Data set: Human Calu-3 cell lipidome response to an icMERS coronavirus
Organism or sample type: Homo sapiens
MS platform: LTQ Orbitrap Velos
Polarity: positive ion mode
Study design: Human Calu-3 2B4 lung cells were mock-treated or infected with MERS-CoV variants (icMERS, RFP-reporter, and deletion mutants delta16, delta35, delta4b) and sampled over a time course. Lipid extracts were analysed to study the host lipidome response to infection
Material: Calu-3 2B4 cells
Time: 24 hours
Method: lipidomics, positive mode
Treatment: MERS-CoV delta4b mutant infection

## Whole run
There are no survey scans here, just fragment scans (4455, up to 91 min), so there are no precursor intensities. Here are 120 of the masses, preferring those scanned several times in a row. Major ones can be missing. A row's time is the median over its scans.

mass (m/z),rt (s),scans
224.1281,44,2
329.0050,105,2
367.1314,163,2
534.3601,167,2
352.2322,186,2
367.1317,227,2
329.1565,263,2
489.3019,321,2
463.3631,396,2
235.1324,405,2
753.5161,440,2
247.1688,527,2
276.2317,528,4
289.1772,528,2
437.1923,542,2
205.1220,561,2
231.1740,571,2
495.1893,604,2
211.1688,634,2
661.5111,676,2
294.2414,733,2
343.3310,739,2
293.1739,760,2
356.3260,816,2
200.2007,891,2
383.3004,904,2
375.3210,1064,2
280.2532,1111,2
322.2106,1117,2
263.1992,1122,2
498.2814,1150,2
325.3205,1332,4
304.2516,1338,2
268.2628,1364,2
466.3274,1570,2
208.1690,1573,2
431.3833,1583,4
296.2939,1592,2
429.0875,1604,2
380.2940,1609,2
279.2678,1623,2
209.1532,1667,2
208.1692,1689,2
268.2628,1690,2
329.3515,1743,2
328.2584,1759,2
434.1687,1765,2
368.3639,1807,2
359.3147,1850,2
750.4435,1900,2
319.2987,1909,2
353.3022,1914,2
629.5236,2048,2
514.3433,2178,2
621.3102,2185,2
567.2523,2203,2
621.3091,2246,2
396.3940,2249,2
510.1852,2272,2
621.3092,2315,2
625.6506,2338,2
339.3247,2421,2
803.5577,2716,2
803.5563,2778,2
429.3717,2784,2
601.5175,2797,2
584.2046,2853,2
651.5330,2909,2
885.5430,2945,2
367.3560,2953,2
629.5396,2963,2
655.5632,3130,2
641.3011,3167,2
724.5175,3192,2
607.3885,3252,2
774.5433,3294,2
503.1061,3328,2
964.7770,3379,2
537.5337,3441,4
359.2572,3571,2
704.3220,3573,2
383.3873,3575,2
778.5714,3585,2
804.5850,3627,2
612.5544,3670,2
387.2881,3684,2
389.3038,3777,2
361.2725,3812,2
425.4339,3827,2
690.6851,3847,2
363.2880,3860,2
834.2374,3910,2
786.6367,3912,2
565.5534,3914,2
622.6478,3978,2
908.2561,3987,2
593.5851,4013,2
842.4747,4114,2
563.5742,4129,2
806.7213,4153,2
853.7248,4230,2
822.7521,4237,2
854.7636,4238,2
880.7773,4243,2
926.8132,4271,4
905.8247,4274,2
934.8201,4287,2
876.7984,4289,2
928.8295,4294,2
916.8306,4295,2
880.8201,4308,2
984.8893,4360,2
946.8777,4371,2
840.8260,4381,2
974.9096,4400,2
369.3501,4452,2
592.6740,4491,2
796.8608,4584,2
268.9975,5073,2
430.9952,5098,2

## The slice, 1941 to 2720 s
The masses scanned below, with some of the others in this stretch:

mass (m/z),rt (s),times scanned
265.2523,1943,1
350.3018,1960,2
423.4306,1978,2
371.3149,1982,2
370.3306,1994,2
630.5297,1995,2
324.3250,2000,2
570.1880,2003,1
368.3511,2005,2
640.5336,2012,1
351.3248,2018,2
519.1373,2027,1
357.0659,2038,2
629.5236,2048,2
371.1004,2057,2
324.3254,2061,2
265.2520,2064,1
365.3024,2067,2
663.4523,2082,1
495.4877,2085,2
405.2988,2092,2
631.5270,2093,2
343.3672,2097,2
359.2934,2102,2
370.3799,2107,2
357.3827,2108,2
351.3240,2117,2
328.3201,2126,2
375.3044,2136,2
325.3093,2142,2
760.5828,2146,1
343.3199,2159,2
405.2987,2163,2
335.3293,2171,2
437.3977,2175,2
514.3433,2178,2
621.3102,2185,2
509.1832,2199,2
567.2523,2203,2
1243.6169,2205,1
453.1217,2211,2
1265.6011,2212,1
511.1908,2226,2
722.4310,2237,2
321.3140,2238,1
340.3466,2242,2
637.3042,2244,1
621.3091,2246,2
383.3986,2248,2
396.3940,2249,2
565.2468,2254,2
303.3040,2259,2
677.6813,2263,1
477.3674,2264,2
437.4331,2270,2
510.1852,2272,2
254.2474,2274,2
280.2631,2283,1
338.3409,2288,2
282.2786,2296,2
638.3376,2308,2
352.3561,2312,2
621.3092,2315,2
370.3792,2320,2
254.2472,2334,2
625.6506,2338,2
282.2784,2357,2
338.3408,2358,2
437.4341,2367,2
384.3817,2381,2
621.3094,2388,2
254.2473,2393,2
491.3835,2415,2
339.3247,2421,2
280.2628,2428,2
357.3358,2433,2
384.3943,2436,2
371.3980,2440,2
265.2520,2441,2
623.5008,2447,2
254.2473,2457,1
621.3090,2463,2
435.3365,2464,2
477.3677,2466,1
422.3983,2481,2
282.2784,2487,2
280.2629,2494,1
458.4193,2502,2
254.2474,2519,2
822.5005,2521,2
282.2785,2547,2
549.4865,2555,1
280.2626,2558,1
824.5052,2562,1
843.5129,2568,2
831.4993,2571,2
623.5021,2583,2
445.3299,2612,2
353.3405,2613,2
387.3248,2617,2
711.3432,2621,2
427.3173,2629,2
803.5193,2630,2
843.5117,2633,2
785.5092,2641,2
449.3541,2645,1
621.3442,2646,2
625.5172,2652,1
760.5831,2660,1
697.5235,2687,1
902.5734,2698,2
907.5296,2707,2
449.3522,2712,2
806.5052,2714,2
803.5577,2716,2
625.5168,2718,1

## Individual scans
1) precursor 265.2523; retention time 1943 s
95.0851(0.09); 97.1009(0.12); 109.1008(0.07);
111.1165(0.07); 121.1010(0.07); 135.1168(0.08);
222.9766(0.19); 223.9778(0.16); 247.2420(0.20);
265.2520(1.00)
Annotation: Composition C18H33O+; not identified further. Likely class: Fatty Acyls.
Fragment ions: 95.0851 C7H11+ | 97.1009 C7H13+ | 109.1008 C8H13+ | 111.1165 C8H15+ | 121.1010 C9H13+ | 135.1168 C10H15+ | 247.2420 C18H31+ (H2O lost) | 265.2520 C18H33O+ (precursor)

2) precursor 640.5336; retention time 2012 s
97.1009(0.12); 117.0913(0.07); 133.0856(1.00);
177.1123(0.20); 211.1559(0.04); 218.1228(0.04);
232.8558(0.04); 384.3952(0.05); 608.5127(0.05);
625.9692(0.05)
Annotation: Tentatively CCCCCCCCCCCCCCCCCCOCCOCCOCCOCCOCCOCCOCCOCCO or a related isomer (C34H70O9, [M+NH4]+).
Fragment ions: 97.1009 C7H13+ | 117.0913 C6H13O2+

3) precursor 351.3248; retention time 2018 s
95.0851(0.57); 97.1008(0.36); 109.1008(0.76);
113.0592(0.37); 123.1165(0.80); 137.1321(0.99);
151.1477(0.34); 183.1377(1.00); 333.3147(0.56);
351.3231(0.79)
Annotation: Composition C23H43O2+; not identified further.
Fragment ions: 95.0851 C7H11+ | 97.1008 C7H13+ | 109.1008 C8H13+ | 113.0592 C6H9O2+ | 123.1165 C9H15+ | 137.1321 C10H17+ | 151.1477 C11H19+ | 183.1377 C11H19O2+ | 333.3147 C23H41O+ (H2O lost) | 351.3231 C23H43O2+ (precursor)

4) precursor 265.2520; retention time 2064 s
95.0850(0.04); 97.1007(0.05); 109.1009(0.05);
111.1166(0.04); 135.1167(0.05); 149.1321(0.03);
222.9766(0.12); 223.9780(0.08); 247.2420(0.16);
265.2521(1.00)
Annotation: Composition C18H33O+; not identified further.
Fragment ions: 95.0850 C7H11+ | 97.1007 C7H13+ | 109.1009 C8H13+ | 111.1166 C8H15+ | 135.1167 C10H15+ | 149.1321 C11H17+ | 247.2420 C18H31+ (H2O lost) | 265.2521 C18H33O+ (precursor)

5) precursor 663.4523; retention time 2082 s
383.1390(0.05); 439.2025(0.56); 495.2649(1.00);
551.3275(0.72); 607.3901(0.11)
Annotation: Tris(2,4-di-tert-butylphenyl)phosphate, C42H63O4P, [M+H]+, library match (level 2). SMILES CC(C)(C)c1ccc(OP(=O)(Oc2ccc(C(C)(C)C)cc2C(C)(C)C)Oc2ccc(C(C)(C)C)cc2C(C)(C)C)c(C(C)(C)C)c1 Regioisomers cannot be ruled out by MS2.
Fragment ions: 383.1390 C22H24O4P+ | 439.2025 C26H32O4P+ | 495.2649 C30H40O4P+ | 551.3275 C34H48O4P+ | 607.3901 C38H56O4P+ (C4H8 lost)

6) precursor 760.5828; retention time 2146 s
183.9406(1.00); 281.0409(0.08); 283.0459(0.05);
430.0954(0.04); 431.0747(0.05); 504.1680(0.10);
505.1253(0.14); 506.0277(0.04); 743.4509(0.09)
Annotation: Composition C42H83NO8P+; not identified further.
Fragment ions: 281.0409 C9H14O8P+

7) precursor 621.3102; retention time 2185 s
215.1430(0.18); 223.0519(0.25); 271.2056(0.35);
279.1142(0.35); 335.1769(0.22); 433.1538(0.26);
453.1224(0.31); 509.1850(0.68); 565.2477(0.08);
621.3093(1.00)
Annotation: C33H51O7P2+; most likely C33H50O7P2 as [M+H]+. No structure assigned.
Fragment ions: 215.1430 C15H19O+ | 223.0519 C11H12O3P+ | 271.2056 C19H27O+ | 279.1142 C15H20O3P+ | 335.1769 C19H28O3P+ | 433.1538 C19H31O7P2+ | 453.1224 C21H27O7P2+ | 509.1850 C25H35O7P2+ | 565.2477 C29H43O7P2+ (C4H8 lost) | 621.3093 C33H51O7P2+ (precursor)

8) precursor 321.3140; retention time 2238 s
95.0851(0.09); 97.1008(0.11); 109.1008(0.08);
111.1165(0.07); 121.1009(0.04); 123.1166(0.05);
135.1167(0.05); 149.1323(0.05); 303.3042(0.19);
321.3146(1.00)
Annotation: Level 3: related to the [M+H-H2O]+ ion of Lactobacillic acid, CCCCCCC1CC1CCCCCCCCCC(=O)O, with +C3H6 (+42.0470 Da). (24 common, 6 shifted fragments) That gives C22H41O+.
Fragment ions: 95.0851 C7H11+ | 97.1008 C7H13+ | 109.1008 C8H13+ | 111.1165 C8H15+ | 121.1009 C9H13+ | 123.1166 C9H15+ | 135.1167 C10H15+ | 149.1323 C11H17+ | 303.3042 C22H39+ (H2O lost) | 321.3146 C22H41O+ (precursor)

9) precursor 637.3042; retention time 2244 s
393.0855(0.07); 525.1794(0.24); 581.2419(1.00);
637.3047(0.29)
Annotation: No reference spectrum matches. Candidate ion formulas, none certain: C29H49O15+, score 0.83. The first would be C29H48O15 as [M+H]+. Assuming C29H49O15+: peaks explained: 581.2419 C25H41O15+, 525.1794 C21H33O15+, 393.0855 C11H21O15+. Mass differences fit C4H8 to 581.2419.

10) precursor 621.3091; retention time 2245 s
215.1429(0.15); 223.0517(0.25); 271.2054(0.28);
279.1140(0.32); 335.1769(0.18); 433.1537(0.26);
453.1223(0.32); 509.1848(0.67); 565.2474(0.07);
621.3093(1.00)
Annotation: C33H51O7P2+; most likely C33H50O7P2 as [M+H]+. No structure assigned.
Fragment ions: 215.1429 C15H19O+ | 223.0517 C11H12O3P+ | 271.2054 C19H27O+ | 279.1140 C15H20O3P+ | 335.1769 C19H28O3P+ | 433.1537 C19H31O7P2+ | 453.1223 C21H27O7P2+ | 509.1848 C25H35O7P2+ | 565.2474 C29H43O7P2+ (C4H8 lost) | 621.3093 C33H51O7P2+ (precursor)

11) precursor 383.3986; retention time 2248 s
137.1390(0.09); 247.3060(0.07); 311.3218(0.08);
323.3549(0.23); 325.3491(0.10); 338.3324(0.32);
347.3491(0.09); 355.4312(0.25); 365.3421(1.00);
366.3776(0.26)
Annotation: Best ion formula, uncertain: C24H51N2O+.

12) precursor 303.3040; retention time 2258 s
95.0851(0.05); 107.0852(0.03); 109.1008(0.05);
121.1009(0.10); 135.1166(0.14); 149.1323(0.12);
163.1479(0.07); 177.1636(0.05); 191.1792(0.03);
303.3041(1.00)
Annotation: Composition C22H39+; not identified further.
Fragment ions: 95.0851 C7H11+ | 107.0852 C8H11+ | 109.1008 C8H13+ | 121.1009 C9H13+ | 135.1166 C10H15+ | 149.1323 C11H17+ | 163.1479 C12H19+ | 177.1636 C13H21+ | 191.1792 C14H23+ | 303.3041 C22H39+ (precursor)

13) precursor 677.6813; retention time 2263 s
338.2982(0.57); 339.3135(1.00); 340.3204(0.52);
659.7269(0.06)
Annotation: Best ion formula, uncertain: C44H87N2O2+. What was isolated is the M+2 isotope of that ion.

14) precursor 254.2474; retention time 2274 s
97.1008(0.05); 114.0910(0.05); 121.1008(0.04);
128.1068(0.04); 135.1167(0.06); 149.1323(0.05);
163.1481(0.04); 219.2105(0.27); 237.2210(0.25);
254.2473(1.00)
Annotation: C16H32NO+; most likely C16H31NO as [M+H]+. No structure assigned. Likely class: Fatty Acyls.
Fragment ions: 97.1008 C7H13+ | 114.0910 C6H12NO+ | 121.1008 C9H13+ | 128.1068 C7H14NO+ | 135.1167 C10H15+ | 219.2105 C16H27+ (H2O + NH3 lost) | 237.2210 C16H29O+ (NH3 lost) | 254.2473 C16H32NO+ (precursor)

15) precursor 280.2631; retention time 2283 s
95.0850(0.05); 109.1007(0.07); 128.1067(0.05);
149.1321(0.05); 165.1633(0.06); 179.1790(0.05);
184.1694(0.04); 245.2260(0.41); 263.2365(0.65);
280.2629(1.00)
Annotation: Composition C18H34NO+; not identified further.
Fragment ions: 95.0850 C7H11+ | 109.1007 C8H13+ | 128.1067 C7H14NO+ | 149.1321 C11H17+ | 165.1633 C12H21+ | 179.1790 C13H23+ | 184.1694 C11H22NO+ (C7H12 lost) | 245.2260 C18H29+ (H2O + NH3 lost) | 263.2365 C18H31O+ (NH3 lost) | 280.2629 C18H34NO+ (precursor)

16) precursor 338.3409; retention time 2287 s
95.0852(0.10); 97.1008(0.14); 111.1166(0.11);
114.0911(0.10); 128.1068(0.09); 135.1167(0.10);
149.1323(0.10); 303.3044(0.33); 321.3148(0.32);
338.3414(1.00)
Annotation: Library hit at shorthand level: FA 22:1 amide | C22H43NO | [M+H]+. Double-bond position and branching are not determined.
Fragment ions: 97.1008 C7H13+ | 111.1166 C8H15+ | 114.0911 C6H12NO+ | 128.1068 C7H14NO+ | 135.1167 C10H15+ | 149.1323 C11H17+ | 303.3044 C22H39+ (H2O + NH3 lost) | 321.3148 C22H41O+ (NH3 lost) | 338.3414 C22H44NO+ (precursor)

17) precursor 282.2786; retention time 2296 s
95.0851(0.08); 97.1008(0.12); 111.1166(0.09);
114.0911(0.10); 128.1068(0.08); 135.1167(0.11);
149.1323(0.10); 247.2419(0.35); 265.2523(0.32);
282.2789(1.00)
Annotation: [M+H]+ of FA 18:1 amide, C18H35NO; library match, given at the level the spectrum supports. The chain is known only by its carbons and double bonds.
Fragment ions: 95.0851 C7H11+ | 97.1008 C7H13+ | 111.1166 C8H15+ | 114.0911 C6H12NO+ | 128.1068 C7H14NO+ | 135.1167 C10H15+ | 149.1323 C11H17+ | 247.2419 C18H31+ (H2O + NH3 lost) | 265.2523 C18H33O+ (NH3 lost) | 282.2789 C18H36NO+ (precursor)

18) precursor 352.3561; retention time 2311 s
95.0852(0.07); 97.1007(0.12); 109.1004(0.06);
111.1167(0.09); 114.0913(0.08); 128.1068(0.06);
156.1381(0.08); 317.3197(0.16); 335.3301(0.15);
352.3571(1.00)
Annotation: C23H46NO+; most likely C23H45NO as [M+H]+. No structure assigned. Likely class: Fatty Acyls.
Fragment ions: 95.0852 C7H11+ | 97.1007 C7H13+ | 109.1004 C8H13+ | 111.1167 C8H15+ | 114.0913 C6H12NO+ | 128.1068 C7H14NO+ | 156.1381 C9H18NO+ | 317.3197 C23H41+ (H2O + NH3 lost) | 335.3301 C23H43O+ (NH3 lost) | 352.3571 C23H46NO+ (precursor)

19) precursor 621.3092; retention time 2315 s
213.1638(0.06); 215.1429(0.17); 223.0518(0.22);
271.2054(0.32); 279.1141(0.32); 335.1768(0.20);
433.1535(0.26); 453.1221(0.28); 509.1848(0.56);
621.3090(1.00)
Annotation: C33H51O7P2+; most likely C33H50O7P2 as [M+H]+. No structure assigned. Likely class: Benzene and substituted derivatives.
Fragment ions: 213.1638 C16H21+ | 215.1429 C15H19O+ | 223.0518 C11H12O3P+ | 271.2054 C19H27O+ | 279.1141 C15H20O3P+ | 335.1768 C19H28O3P+ | 433.1535 C19H31O7P2+ | 453.1221 C21H27O7P2+ | 509.1848 C25H35O7P2+ | 621.3090 C33H51O7P2+ (precursor)

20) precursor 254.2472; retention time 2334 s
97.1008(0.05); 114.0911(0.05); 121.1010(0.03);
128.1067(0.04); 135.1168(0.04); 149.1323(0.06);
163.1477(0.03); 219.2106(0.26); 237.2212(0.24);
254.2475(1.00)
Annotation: C16H32NO+; most likely C16H31NO as [M+H]+. No structure assigned.
Fragment ions: 97.1008 C7H13+ | 114.0911 C6H12NO+ | 121.1010 C9H13+ | 128.1067 C7H14NO+ | 135.1168 C10H15+ | 219.2106 C16H27+ (H2O + NH3 lost) | 237.2212 C16H29O+ (NH3 lost) | 254.2475 C16H32NO+ (precursor)

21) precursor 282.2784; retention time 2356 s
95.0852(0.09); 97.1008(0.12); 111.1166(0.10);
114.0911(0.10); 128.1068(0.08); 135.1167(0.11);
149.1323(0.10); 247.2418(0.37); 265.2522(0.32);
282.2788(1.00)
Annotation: C18H35NO, seen as [M+H]+: FA 18:1 amide. Double-bond position and branching are not determined.
Fragment ions: 95.0852 C7H11+ | 97.1008 C7H13+ | 111.1166 C8H15+ | 114.0911 C6H12NO+ | 128.1068 C7H14NO+ | 135.1167 C10H15+ | 149.1323 C11H17+ | 247.2418 C18H31+ (H2O + NH3 lost) | 265.2522 C18H33O+ (NH3 lost) | 282.2788 C18H36NO+ (precursor)

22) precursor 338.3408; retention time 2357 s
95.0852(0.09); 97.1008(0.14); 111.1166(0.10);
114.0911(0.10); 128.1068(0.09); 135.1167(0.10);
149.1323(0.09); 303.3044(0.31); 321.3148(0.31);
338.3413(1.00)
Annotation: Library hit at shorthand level: FA 22:1 amide | C22H43NO | [M+H]+. Double-bond position and branching are not determined.
Fragment ions: 97.1008 C7H13+ | 111.1166 C8H15+ | 114.0911 C6H12NO+ | 128.1068 C7H14NO+ | 135.1167 C10H15+ | 149.1323 C11H17+ | 303.3044 C22H39+ (H2O + NH3 lost) | 321.3148 C22H41O+ (NH3 lost) | 338.3413 C22H44NO+ (precursor)

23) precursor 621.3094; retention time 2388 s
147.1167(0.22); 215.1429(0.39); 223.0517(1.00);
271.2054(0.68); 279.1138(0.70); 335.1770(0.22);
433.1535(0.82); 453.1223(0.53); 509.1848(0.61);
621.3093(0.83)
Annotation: C33H51O7P2+; most likely C33H50O7P2 as [M+H]+. No structure assigned.
Fragment ions: 147.1167 C11H15+ | 215.1429 C15H19O+ | 223.0517 C11H12O3P+ | 271.2054 C19H27O+ | 279.1138 C15H20O3P+ | 335.1770 C19H28O3P+ | 433.1535 C19H31O7P2+ | 453.1223 C21H27O7P2+ | 509.1848 C25H35O7P2+ | 621.3093 C33H51O7P2+ (precursor)

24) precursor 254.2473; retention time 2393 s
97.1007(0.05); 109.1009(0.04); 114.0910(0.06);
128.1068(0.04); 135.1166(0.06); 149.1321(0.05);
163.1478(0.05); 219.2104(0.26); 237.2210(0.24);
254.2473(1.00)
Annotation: C16H32NO+; most likely C16H31NO as [M+H]+. No structure assigned.
Fragment ions: 97.1007 C7H13+ | 109.1009 C8H13+ | 114.0910 C6H12NO+ | 128.1068 C7H14NO+ | 135.1166 C10H15+ | 219.2104 C16H27+ (H2O + NH3 lost) | 237.2210 C16H29O+ (NH3 lost) | 254.2473 C16H32NO+ (precursor)

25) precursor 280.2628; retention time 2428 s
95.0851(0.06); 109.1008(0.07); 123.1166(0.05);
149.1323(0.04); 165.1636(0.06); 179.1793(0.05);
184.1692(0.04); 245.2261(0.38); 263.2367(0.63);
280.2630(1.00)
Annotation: Composition C18H34NO+; not identified further.
Fragment ions: 95.0851 C7H11+ | 109.1008 C8H13+ | 123.1166 C9H15+ | 149.1323 C11H17+ | 165.1636 C12H21+ | 179.1793 C13H23+ | 184.1692 C11H22NO+ (C7H12 lost) | 245.2261 C18H29+ (H2O + NH3 lost) | 263.2367 C18H31O+ (NH3 lost) | 280.2630 C18H34NO+ (precursor)

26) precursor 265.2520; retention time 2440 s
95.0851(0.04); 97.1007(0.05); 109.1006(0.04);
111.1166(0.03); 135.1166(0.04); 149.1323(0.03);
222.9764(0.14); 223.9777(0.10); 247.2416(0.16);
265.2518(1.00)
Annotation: Composition C18H33O+; not identified further. Likely class: Fatty Acyls.
Fragment ions: 95.0851 C7H11+ | 97.1007 C7H13+ | 109.1006 C8H13+ | 111.1166 C8H15+ | 135.1166 C10H15+ | 149.1323 C11H17+ | 247.2416 C18H31+ (H2O lost) | 265.2518 C18H33O+ (precursor)

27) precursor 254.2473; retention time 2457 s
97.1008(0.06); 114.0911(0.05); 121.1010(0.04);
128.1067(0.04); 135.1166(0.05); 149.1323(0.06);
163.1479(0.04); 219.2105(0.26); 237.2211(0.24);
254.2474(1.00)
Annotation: C16H32NO+; most likely C16H31NO as [M+H]+. No structure assigned.
Fragment ions: 97.1008 C7H13+ | 114.0911 C6H12NO+ | 121.1010 C9H13+ | 128.1067 C7H14NO+ | 135.1166 C10H15+ | 219.2105 C16H27+ (H2O + NH3 lost) | 237.2211 C16H29O+ (NH3 lost) | 254.2474 C16H32NO+ (precursor)

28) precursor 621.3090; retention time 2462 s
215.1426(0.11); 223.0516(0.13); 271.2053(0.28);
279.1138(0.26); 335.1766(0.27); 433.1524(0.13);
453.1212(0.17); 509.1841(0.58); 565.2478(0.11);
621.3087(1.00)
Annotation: C33H51O7P2+; most likely C33H50O7P2 as [M+H]+. No structure assigned. Likely class: Benzene and substituted derivatives.
Fragment ions: 215.1426 C15H19O+ | 223.0516 C11H12O3P+ | 271.2053 C19H27O+ | 279.1138 C15H20O3P+ | 335.1766 C19H28O3P+ | 433.1524 C19H31O7P2+ | 453.1212 C21H27O7P2+ | 509.1841 C25H35O7P2+ | 565.2478 C29H43O7P2+ (C4H8 lost) | 621.3087 C33H51O7P2+ (precursor)

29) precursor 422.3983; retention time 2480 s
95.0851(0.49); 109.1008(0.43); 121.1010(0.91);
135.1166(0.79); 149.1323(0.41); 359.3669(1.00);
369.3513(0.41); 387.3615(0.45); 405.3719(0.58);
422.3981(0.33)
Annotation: Best ion formula, uncertain: C27H52NO2+.
Fragment ions: 95.0851 C7H11+ | 109.1008 C8H13+ | 121.1010 C9H13+ | 135.1166 C10H15+ | 149.1323 C11H17+ | 359.3669 C26H47+ (CH5NO2 lost) | 369.3513 C27H45+ (2 H2O + NH3 lost) | 387.3615 C27H47O+ (H2O + NH3 lost) | 405.3719 C27H49O2+ (NH3 lost) | 422.3981 C27H52NO2+ (precursor)

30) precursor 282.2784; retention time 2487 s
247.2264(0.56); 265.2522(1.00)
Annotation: Composition C18H36NO+; not identified further.
Fragment ions: 265.2522 C18H33O+ (NH3 lost)

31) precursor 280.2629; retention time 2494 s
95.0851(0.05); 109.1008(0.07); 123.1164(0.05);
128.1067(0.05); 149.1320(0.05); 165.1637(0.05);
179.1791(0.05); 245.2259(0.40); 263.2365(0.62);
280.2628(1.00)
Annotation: Composition C18H34NO+; not identified further.
Fragment ions: 95.0851 C7H11+ | 109.1008 C8H13+ | 123.1164 C9H15+ | 128.1067 C7H14NO+ | 149.1320 C11H17+ | 165.1637 C12H21+ | 179.1791 C13H23+ | 245.2259 C18H29+ (H2O + NH3 lost) | 263.2365 C18H31O+ (NH3 lost) | 280.2628 C18H34NO+ (precursor)

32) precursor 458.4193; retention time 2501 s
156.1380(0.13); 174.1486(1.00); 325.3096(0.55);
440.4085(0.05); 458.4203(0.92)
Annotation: C27H56NO4+; most likely C27H55NO4 as [M+H]+. No structure assigned.
Possible structures for C27H55NO4 [M+H]+ (probability): CCCCCCCCCCCCCCCCCC(=O)OC(C)CN(CC(C)O)CC(C)O (in silico), p=0.10 | none of these, p=0.90
Fragment ions: 156.1380 C9H18NO+ | 174.1486 C9H20NO2+ | 325.3096 C21H41O2+ | 440.4085 C27H54NO3+ (H2O lost) | 458.4203 C27H56NO4+ (precursor)

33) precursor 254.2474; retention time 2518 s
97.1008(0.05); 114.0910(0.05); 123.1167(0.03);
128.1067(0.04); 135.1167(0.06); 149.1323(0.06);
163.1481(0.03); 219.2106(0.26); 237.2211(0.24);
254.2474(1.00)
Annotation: C16H32NO+; most likely C16H31NO as [M+H]+. No structure assigned.
Fragment ions: 97.1008 C7H13+ | 114.0910 C6H12NO+ | 123.1167 C9H15+ | 128.1067 C7H14NO+ | 135.1167 C10H15+ | 219.2106 C16H27+ (H2O + NH3 lost) | 237.2211 C16H29O+ (NH3 lost) | 254.2474 C16H32NO+ (precursor)

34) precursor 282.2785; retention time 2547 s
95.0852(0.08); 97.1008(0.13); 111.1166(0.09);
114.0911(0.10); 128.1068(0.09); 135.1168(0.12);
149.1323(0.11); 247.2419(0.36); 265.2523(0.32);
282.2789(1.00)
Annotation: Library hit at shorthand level: FA 18:1 amide | C18H35NO | [M+H]+.
Fragment ions: 95.0852 C7H11+ | 97.1008 C7H13+ | 111.1166 C8H15+ | 114.0911 C6H12NO+ | 128.1068 C7H14NO+ | 135.1168 C10H15+ | 149.1323 C11H17+ | 247.2419 C18H31+ (H2O + NH3 lost) | 265.2523 C18H33O+ (NH3 lost) | 282.2789 C18H36NO+ (precursor)

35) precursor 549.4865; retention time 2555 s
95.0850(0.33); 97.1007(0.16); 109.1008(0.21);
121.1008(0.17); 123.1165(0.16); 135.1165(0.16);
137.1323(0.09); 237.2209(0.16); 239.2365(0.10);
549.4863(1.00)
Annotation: Composition C35H65O4+; not identified further. Likely class: Glycerolipids.
Fragment ions: 95.0850 C7H11+ | 97.1007 C7H13+ | 109.1008 C8H13+ | 121.1008 C9H13+ | 123.1165 C9H15+ | 135.1165 C10H15+ | 137.1323 C10H17+ | 237.2209 C16H29O+ | 239.2365 C16H31O+ | 549.4863 C35H65O4+ (precursor)

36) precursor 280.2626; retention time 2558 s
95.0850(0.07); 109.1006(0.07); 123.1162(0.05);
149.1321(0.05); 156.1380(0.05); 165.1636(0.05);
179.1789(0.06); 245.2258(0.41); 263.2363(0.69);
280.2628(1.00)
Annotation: Composition C18H34NO+; not identified further.
Fragment ions: 95.0850 C7H11+ | 109.1006 C8H13+ | 123.1162 C9H15+ | 149.1321 C11H17+ | 156.1380 C9H18NO+ | 165.1636 C12H21+ | 179.1789 C13H23+ | 245.2258 C18H29+ (H2O + NH3 lost) | 263.2363 C18H31O+ (NH3 lost) | 280.2628 C18H34NO+ (precursor)

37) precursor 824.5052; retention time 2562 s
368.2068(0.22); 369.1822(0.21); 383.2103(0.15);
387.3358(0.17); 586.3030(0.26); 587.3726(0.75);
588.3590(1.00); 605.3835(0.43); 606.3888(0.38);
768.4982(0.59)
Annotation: Best ion formula, uncertain: C48H69N3NaO7+. What was isolated is the M+2 isotope of that ion.

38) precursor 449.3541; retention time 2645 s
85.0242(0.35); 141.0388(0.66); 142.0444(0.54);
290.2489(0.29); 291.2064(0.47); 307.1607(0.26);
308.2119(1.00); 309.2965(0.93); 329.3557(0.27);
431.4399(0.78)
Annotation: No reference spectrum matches. No confident formula.

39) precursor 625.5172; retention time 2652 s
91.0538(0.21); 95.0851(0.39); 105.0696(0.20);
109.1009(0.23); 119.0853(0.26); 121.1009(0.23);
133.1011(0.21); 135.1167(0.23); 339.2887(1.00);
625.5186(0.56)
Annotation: C41H69O4+; most likely C41H70O5 as [M+H-H2O]+. No structure assigned. Likely class: Glycerolipids.
Fragment ions: 91.0538 C7H7+ | 95.0851 C7H11+ | 105.0696 C8H9+ | 109.1009 C8H13+ | 119.0853 C9H11+ | 121.1009 C9H13+ | 133.1011 C10H13+ | 135.1167 C10H15+ | 339.2887 C21H39O3+ | 625.5186 C41H69O4+ (precursor)

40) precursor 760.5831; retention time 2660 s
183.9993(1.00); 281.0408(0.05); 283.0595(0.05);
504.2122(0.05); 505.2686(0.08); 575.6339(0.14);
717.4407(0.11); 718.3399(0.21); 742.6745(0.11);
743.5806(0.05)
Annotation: Composition C42H83NO8P+; not identified further.
Fragment ions: 183.9993 C3H7NO6P+ | 281.0408 C9H14O8P+

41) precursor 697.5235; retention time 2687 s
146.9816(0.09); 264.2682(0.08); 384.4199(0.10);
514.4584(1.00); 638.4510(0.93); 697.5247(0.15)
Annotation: Lipid SM 32:1;O2 (C37H75N2O6P, [M+Na]+); chains and positions are not fixed.
Fragment ions: 146.9816 C2H5NaO4P+ | 264.2682 C18H34N+ | 384.4199 C25H54NO+ | 514.4584 C32H61NNaO2+ | 638.4510 C34H66NNaO6P+ (C3H9N lost) | 697.5247 C37H75N2NaO6P+ (precursor)

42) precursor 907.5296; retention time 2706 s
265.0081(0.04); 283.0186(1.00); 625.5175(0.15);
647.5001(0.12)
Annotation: C47H81NaO13P+; most likely C47H81O13P as [M+Na]+. No structure assigned. Likely class: Glycerophospholipids.
Fragment ions: 265.0081 C6H11NaO8P+ | 283.0186 C6H13NaO9P+

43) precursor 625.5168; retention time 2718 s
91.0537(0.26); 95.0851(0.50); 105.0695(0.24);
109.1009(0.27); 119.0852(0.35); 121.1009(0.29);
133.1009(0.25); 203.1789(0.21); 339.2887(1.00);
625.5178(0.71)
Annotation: C41H69O4+; most likely C41H70O5 as [M+H-H2O]+. No structure assigned.
Fragment ions: 91.0537 C7H7+ | 95.0851 C7H11+ | 105.0695 C8H9+ | 109.1009 C8H13+ | 119.0852 C9H11+ | 121.1009 C9H13+ | 133.1009 C10H13+ | 203.1789 C15H23+ | 339.2887 C21H39O3+ | 625.5178 C41H69O4+ (precursor)

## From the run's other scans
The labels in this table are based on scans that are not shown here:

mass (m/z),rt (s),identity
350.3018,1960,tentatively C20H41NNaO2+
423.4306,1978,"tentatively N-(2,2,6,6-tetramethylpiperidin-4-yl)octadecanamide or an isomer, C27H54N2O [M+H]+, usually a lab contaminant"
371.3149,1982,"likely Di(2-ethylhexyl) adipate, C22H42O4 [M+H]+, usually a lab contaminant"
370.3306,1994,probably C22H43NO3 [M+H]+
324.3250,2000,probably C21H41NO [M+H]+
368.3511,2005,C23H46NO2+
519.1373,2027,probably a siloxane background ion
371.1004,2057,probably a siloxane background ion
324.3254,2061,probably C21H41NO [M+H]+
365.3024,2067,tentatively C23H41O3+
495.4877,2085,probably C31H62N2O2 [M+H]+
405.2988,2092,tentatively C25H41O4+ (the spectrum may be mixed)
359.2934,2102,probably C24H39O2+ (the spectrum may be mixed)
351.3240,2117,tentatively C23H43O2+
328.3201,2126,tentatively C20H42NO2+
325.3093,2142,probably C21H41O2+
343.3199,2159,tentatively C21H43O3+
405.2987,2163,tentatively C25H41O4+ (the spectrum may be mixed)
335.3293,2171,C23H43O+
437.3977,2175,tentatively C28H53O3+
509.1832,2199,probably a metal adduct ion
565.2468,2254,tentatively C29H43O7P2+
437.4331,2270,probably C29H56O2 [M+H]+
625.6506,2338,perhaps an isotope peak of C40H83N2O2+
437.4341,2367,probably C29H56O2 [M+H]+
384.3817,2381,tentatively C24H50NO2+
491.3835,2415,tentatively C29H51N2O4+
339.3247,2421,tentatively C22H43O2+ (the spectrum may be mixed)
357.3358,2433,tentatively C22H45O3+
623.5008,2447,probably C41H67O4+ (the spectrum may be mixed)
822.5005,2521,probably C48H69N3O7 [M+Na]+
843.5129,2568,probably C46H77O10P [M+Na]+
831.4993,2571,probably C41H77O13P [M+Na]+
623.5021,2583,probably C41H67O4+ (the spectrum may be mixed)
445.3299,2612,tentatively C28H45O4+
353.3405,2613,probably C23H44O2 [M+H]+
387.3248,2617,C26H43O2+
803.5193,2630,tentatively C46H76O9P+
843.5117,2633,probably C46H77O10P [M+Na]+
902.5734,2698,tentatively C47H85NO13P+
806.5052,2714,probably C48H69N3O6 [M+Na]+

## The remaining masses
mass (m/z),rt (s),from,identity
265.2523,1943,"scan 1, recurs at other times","C18H33O+ (perhaps background, or a peak's tail)"
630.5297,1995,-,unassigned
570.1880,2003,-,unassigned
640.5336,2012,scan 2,"tentatively CCCCCCCCCCCCCCCCCCOCCOCCOCCOCCOCCOCCOCCOCCO or an isomer, C34H70O9 [M+NH4]+, usually a lab contaminant"
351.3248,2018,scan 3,C23H43O2+
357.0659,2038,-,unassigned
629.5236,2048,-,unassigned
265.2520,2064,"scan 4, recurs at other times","C18H33O+ (perhaps background, or a peak's tail)"
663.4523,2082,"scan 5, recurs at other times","putatively Tris(2,4-di-tert-butylphenyl)phosphate, C42H63O4P [M+H]+, usually a lab contaminant (perhaps background, or a peak's tail)"
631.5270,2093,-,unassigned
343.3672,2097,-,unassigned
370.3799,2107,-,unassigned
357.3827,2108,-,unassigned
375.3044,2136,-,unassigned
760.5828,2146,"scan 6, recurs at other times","C42H83NO8P+ (perhaps background, or a peak's tail)"
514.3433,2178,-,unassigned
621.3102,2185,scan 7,probably C33H50O7P2 [M+H]+
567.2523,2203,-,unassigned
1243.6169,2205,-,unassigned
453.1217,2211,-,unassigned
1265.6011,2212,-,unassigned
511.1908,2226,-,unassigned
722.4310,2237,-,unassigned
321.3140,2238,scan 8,C22H41O+
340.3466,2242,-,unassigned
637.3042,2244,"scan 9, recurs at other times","unassigned (perhaps background, or a peak's tail)"
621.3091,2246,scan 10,probably C33H50O7P2 [M+H]+
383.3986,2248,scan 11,tentatively C24H51N2O+
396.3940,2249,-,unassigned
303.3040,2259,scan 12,C22H39+
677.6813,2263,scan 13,perhaps an isotope peak of C44H87N2O2+
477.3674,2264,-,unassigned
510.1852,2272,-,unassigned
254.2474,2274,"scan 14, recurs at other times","probably C16H31NO [M+H]+ (perhaps background, or a peak's tail)"
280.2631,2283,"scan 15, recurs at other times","C18H34NO+ (perhaps background, or a peak's tail)"
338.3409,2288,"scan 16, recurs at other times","putatively FA 22:1 amide, C22H43NO [M+H]+, usually a lab contaminant (perhaps background, or a peak's tail)"
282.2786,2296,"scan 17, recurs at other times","putatively FA 18:1 amide, C18H35NO [M+H]+, usually a lab contaminant (perhaps background, or a peak's tail)"
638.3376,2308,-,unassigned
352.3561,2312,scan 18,probably C23H45NO [M+H]+
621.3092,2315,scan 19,probably C33H50O7P2 [M+H]+
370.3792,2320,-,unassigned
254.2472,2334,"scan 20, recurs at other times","probably C16H31NO [M+H]+ (perhaps background, or a peak's tail)"
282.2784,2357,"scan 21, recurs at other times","putatively FA 18:1 amide, C18H35NO [M+H]+, usually a lab contaminant (perhaps background, or a peak's tail)"
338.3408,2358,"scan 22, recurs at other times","putatively FA 22:1 amide, C22H43NO [M+H]+, usually a lab contaminant (perhaps background, or a peak's tail)"
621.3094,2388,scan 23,probably C33H50O7P2 [M+H]+
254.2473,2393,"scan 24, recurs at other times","probably C16H31NO [M+H]+ (perhaps background, or a peak's tail)"
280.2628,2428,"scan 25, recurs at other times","C18H34NO+ (perhaps background, or a peak's tail)"
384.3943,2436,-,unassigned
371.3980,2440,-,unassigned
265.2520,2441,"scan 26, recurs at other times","C18H33O+ (perhaps background, or a peak's tail)"
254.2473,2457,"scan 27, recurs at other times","probably C16H31NO [M+H]+ (perhaps background, or a peak's tail)"
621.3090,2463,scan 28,probably C33H50O7P2 [M+H]+
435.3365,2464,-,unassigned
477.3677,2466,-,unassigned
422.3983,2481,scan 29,tentatively C27H52NO2+
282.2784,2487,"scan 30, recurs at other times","C18H36NO+ (perhaps background, or a peak's tail)"
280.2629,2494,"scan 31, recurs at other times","C18H34NO+ (perhaps background, or a peak's tail)"
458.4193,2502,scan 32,probably C27H55NO4 [M+H]+
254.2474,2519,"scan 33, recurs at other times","probably C16H31NO [M+H]+ (perhaps background, or a peak's tail)"
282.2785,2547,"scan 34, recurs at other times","putatively FA 18:1 amide, C18H35NO [M+H]+, usually a lab contaminant (perhaps background, or a peak's tail)"
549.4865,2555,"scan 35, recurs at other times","C35H65O4+ (perhaps background, or a peak's tail)"
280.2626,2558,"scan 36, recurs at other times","C18H34NO+ (perhaps background, or a peak's tail)"
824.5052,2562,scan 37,perhaps an isotope peak of C48H69N3NaO7+
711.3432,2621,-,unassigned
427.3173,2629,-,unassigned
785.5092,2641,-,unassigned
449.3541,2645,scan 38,unassigned
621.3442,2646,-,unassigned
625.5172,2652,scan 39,probably C41H70O5 [M+H-H2O]+
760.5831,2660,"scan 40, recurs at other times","C42H83NO8P+ (perhaps background, or a peak's tail)"
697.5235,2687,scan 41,"SM 32:1;O2, C37H75N2O6P [M+Na]+"
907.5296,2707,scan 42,probably C47H81O13P [M+Na]+
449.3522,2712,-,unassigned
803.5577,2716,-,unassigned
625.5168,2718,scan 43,probably C41H70O5 [M+H-H2O]+